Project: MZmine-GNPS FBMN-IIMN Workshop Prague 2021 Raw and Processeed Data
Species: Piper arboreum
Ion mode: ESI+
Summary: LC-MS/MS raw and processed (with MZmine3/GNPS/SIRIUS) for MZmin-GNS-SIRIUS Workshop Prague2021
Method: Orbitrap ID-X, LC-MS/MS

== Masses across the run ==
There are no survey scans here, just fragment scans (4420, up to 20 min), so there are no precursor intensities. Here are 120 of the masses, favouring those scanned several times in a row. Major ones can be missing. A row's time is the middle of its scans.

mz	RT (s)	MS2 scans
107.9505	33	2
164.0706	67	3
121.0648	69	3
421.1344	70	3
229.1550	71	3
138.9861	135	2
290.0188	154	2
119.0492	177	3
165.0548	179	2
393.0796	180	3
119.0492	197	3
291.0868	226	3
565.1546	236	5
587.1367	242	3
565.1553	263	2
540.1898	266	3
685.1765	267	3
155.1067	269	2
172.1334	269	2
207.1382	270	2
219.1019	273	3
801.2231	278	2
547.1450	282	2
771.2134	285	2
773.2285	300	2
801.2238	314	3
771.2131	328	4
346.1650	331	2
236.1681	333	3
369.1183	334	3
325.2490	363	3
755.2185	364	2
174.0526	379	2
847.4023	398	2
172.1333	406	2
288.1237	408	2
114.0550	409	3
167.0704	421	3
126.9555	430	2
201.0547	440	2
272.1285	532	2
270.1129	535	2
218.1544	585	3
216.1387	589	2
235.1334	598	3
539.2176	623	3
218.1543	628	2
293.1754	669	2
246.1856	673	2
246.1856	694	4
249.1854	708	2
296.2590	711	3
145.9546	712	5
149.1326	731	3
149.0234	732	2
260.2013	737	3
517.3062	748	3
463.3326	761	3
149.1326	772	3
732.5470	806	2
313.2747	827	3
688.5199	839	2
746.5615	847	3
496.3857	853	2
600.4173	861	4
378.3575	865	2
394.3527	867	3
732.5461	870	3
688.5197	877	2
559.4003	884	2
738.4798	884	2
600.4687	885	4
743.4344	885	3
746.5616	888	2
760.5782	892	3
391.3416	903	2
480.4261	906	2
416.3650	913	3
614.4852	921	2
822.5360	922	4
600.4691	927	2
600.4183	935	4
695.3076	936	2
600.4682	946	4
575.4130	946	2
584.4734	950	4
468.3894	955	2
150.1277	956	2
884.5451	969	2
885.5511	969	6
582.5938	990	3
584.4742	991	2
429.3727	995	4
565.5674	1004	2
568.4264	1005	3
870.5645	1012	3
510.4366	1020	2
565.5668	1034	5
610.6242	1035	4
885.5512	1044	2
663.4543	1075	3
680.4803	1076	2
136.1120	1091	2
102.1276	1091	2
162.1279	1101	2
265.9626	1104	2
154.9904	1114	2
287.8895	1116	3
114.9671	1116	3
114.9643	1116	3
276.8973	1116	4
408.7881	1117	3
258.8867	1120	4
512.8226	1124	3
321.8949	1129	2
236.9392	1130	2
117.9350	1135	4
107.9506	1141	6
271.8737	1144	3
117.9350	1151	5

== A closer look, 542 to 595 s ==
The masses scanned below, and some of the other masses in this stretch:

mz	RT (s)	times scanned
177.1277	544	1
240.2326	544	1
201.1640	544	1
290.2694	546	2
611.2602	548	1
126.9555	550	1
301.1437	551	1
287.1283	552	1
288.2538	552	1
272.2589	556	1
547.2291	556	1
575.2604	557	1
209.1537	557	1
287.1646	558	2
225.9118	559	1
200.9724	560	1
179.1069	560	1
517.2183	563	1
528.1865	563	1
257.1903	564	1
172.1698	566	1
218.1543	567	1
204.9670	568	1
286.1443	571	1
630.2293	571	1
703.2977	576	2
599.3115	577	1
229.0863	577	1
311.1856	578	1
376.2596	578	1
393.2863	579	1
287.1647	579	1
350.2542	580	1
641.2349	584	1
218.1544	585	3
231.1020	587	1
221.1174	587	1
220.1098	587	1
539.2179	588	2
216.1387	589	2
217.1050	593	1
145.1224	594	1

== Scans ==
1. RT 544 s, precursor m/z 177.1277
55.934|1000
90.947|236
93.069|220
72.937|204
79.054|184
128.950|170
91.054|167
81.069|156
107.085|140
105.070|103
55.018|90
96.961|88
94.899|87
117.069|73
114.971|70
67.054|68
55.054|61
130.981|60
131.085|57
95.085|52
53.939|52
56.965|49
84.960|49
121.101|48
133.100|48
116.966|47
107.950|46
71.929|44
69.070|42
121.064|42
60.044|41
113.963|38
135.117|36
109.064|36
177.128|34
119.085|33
Ion formula probably C12H17O+. This spectrum alone may not be enough to confirm it. Much of the strong signal is not assigned to this ion.

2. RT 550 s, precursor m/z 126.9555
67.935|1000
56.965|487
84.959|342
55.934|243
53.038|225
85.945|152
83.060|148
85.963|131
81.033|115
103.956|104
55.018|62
Likely inorganic or metal-containing ion.

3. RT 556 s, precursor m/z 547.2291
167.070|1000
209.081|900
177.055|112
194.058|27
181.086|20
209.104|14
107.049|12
Ion formula probably C27H35N2O10+. Another ion of the same compound would help confirm this.
Peaks: 167.070 = C9H11O3+ | 177.055 = C10H9O3+ | 209.081 = C11H13O4+

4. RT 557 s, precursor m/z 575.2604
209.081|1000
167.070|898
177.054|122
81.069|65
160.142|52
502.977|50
Fragments with one fitting formula: 81.069 C6H9+. Ranked ion formulas (unconfirmed): C29H39N2O10+ 0.21.

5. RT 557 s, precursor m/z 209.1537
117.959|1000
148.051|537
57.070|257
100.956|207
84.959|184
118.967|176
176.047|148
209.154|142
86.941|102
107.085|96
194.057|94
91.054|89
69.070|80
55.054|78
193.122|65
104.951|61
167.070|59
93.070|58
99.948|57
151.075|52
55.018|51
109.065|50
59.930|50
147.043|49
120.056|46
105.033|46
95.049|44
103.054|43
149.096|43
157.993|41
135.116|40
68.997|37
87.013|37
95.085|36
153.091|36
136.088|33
Ion formula probably C13H21O2+. Much of the strong signal is not assigned to this ion.

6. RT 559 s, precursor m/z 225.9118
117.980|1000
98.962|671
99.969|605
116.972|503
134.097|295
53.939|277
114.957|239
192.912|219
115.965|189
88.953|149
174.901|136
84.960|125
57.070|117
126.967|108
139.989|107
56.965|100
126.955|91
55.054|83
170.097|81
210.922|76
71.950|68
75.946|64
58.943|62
Likely inorganic or metal-containing ion.

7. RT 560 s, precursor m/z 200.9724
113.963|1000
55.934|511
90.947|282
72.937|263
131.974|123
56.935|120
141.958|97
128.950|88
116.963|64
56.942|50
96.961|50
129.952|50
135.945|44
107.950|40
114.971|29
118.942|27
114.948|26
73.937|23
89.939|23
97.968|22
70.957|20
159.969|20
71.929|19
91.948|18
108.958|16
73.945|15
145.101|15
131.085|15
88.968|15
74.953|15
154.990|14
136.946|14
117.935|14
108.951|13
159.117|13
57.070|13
Likely inorganic or metal-containing ion.

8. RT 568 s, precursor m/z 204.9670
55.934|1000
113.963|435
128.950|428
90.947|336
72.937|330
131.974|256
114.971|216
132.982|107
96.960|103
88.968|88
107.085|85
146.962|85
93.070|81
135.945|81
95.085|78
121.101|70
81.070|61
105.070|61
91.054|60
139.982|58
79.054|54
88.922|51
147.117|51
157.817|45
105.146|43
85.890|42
Likely inorganic or metal-containing ion.

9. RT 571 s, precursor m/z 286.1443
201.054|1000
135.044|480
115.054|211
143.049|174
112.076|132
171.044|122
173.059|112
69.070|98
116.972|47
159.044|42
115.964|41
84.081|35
C17H19NO3, seen as [M+H]+. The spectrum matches Piperine, C(C=Cc1ccc2c(c1)OCO2)=CC(=O)N1CCCCC1 (MSI level 2). Stereochemistry is not determined.
Peaks: 69.070 = C5H9+ | 84.081 = C5H10N+ tetrahydropyridinium (piperidine type) | 112.076 = C6H10NO+ (piece *C(=O)N1CCCCC1) | 115.054 = C9H7+ | 135.044 = C8H7O2+ | 143.049 = C10H7O+ | 159.044 = C10H7O2+ | 171.044 = C11H7O2+ | 173.059 = C11H9O2+ (piece *C=CC=Cc1ccc2c(c1)OCO2) | 201.054 = C12H9O3+ (piece *C(=O)C=CC=Cc1ccc2c(c1)OCO2)

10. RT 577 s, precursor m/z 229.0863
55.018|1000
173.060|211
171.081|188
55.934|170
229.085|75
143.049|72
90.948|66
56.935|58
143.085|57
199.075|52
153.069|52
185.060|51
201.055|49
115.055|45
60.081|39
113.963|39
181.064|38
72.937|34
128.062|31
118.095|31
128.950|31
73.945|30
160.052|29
Ion formula C14H13O3+; adduct and structure open.
Peaks: 55.018 = C3H3O+ | 115.055 = C9H7+ | 143.049 = C10H7O+ | 143.085 = C11H11+ | 153.069 = C12H9+ | 171.081 = C12H11O+ | 173.060 = C11H9O2+ | 185.060 = C12H9O2+ | 199.075 = C13H11O2+ | 229.085 = C14H13O3+ precursor

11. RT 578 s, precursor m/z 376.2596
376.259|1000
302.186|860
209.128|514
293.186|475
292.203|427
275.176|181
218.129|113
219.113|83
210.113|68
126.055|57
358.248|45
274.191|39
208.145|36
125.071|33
Ion formula C21H34N3O3+; adduct and structure open. Class: Benzene and substituted derivatives.
Peaks: 126.055 = C6H8NO2+ | 209.128 = C11H17N2O2+ | 210.113 = C11H16NO3+ | 274.191 = C16H24N3O+ | 275.176 = C16H23N2O2+ | 292.203 = C18H28O3+• | 293.186 = C19H23N3+• | 358.248 = C21H32N3O2+ | 376.259 = C21H34N3O3+ precursor

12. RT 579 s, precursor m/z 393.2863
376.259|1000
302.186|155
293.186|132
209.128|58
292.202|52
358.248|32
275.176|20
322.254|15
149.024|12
[M+NH4]+ of C21H33N3O3; best candidate, uncertain: CC(C)(C)C(=O)Nc1cc(NC(=O)C(C)(C)C)cc(NC(=O)C(C)(C)C)c1. Class: Benzene and substituted derivatives.
Peaks: 209.128 = C11H17N2O2+ | 293.186 = C16H25N2O3+ | 302.186 = C19H26O3+• | 376.259 = C21H34N3O3+
Possible structures for C21H33N3O3 [M+NH4]+ (probability): CC(C)(C)C(=O)Nc1cc(NC(=O)C(C)(C)C)cc(NC(=O)C(C)(C)C)c1: 0.65 | N-[3,5-bis(2-methylbutanoylamino)phenyl]-2-methylbutanamide, CCC(C)C(=O)Nc1cc(NC(=O)C(C)CC)cc(NC(=O)C(C)CC)c1: 0.05 | not listed: 0.30

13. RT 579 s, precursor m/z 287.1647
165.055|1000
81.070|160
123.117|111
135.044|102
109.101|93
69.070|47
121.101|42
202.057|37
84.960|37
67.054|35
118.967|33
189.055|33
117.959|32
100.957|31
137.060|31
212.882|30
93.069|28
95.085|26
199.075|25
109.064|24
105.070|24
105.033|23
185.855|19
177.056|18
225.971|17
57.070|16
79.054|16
Ion formula C18H23O3+; adduct and structure open.
Peaks: 69.070 = C5H9+ | 81.070 = C6H9+ | 109.101 = C8H13+ | 121.101 = C9H13+ | 123.117 = C9H15+ | 135.044 = C8H7O2+ | 165.055 = C9H9O3+

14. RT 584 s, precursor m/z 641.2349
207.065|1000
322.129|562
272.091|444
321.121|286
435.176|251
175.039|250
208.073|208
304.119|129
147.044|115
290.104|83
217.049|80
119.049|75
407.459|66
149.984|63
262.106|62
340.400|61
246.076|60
Ranked ion formulas (unconfirmed): C32H37N2O12+ 0.17.

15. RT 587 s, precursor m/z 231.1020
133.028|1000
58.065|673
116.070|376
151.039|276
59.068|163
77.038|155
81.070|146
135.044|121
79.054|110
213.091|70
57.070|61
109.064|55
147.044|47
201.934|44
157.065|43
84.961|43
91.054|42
Ion formula probably C14H15O3+.
Peaks: 57.070 = C4H9+ | 77.038 = C6H5+ | 79.054 = C6H7+ | 81.070 = C6H9+ | 91.054 = C7H7+ | 109.064 = C7H9O+ | 133.028 = C8H5O2+ | 135.044 = C8H7O2+ | 147.044 = C9H7O2+ | 151.039 = C8H7O3+ | 157.065 = C11H9O+

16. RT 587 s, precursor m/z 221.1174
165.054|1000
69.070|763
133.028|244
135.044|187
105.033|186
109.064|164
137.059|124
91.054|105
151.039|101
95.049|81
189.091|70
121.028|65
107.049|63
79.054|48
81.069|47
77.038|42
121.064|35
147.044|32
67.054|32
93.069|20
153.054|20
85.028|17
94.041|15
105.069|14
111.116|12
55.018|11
C13H17O3+; most likely C13H16O3 as [M+H]+. No structure assigned. Class: Benzene and substituted derivatives.
Peaks: 69.070 = C5H9+ | 77.038 = C6H5+ | 79.054 = C6H7+ | 81.069 = C6H9+ | 91.054 = C7H7+ | 95.049 = C6H7O+ | 105.033 = C7H5O+ | 107.049 = C7H7O+ | 109.064 = C7H9O+ | 121.028 = C7H5O2+ | 133.028 = C8H5O2+ | 135.044 = C8H7O2+ | 137.059 = C8H9O2+ | 151.039 = C8H7O3+ | 165.054 = C9H9O3+ | 189.091 = C12H13O2+
Possible structures for C13H16O3 [M+H]+ (probability): COC(=O)c1ccc(O)c(CC=C(C)C)c1: 0.48 | not listed: 0.52

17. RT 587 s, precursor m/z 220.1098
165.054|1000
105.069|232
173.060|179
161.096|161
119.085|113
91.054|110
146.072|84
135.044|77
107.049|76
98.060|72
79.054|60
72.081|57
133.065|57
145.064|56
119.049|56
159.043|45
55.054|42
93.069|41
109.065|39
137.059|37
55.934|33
Fragments with one fitting formula: 119.085 C9H11+, 107.049 C7H7O+, 105.069 C8H9+, 98.060 C5H8NO+, 91.054 C7H7+, 79.054 C6H7+, 72.081 C4H10N+.

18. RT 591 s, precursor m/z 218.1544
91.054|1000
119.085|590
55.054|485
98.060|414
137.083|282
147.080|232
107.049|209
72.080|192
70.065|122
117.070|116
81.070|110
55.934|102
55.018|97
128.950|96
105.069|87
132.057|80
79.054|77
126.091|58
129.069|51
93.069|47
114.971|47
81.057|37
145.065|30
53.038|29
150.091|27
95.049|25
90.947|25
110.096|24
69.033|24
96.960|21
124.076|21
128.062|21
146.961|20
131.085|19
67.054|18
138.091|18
A weak lead: FA 10:4 amide of pyrrolidine, C14H19NO, [M+H]+.
Peaks: 55.018 = C3H3O+ | 55.054 = C4H7+ | 70.065 = C4H8N+ | 72.080 = C4H10N+ | 79.054 = C6H7+ | 81.070 = C6H9+ | 91.054 = C7H7+ | 93.069 = C7H9+ | 98.060 = C5H8NO+ | 105.069 = C8H9+ | 107.049 = C7H7O+ | 117.070 = C9H9+ | 119.085 = C9H11+ | 126.091 = C7H12NO+ | 129.069 = C10H9+ | 137.083 = C8H11NO+• | 147.080 = C10H11O+

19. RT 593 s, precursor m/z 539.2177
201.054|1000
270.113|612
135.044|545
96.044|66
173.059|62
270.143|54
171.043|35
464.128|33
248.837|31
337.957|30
Ion formula probably C32H31N2O6+.
Peaks: 96.044 = C5H6NO+ | 135.044 = C8H7O2+ | 173.059 = C11H9O2+ | 201.054 = C12H9O3+ | 270.113 = C19H14N2+•

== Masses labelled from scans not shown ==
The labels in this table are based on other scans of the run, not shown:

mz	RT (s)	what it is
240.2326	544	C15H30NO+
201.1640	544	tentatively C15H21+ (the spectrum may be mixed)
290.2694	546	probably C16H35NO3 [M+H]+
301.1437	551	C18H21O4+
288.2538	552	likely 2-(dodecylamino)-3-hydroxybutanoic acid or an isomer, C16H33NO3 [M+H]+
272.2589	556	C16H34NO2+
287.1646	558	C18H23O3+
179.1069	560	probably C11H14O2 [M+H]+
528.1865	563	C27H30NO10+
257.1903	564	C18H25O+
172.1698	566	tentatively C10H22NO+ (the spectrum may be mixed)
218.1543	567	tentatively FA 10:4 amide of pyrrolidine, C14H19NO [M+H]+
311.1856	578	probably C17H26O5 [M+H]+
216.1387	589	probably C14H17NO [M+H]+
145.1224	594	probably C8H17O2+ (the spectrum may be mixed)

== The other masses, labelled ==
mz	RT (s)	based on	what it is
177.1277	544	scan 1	tentatively C12H17O+ (the spectrum may be mixed)
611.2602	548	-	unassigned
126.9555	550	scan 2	probably an inorganic or metal-containing ion
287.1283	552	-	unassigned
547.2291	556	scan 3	tentatively C27H35N2O10+
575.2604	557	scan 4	unassigned
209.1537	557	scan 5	tentatively C13H21O2+ (the spectrum may be mixed)
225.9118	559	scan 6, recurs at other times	probably an inorganic or metal-containing ion (perhaps background, or a peak's tail)
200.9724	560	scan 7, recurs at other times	probably an inorganic or metal-containing ion (perhaps background, or a peak's tail)
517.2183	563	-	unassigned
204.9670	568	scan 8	probably an inorganic or metal-containing ion
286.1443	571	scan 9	putatively Piperine, C17H19NO3 [M+H]+
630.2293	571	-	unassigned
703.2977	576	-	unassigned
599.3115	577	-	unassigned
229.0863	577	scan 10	C14H13O3+
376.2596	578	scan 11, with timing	probably [M+H]+ of the molecule that gives 393.2863 (C21H33N3O3), usually a lab contaminant
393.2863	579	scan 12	tentatively CC(C)(C)C(=O)Nc1cc(NC(=O)C(C)(C)C)cc(NC(=O)C(C)(C)C)c1, C21H33N3O3 [M+NH4]+, usually a lab contaminant
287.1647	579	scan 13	C18H23O3+
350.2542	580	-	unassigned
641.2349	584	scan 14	unassigned
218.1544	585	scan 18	tentatively FA 10:4 amide of pyrrolidine, C14H19NO [M+H]+
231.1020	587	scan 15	tentatively C14H15O3+
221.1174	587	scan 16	probably C13H16O3 [M+H]+
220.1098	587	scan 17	unassigned
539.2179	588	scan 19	tentatively C32H31N2O6+
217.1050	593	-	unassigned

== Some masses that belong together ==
- At 579 s, 2 masses probably come from one molecule, tentatively CC(C)(C)C(=O)Nc1cc(NC(=O)C(C)(C)C)cc(NC(=O)C(C)(C)C)c1 (C21H33N3O3), usually a lab contaminant: 393.2863 [M+NH4]+ and 376.2596 [M+H]+.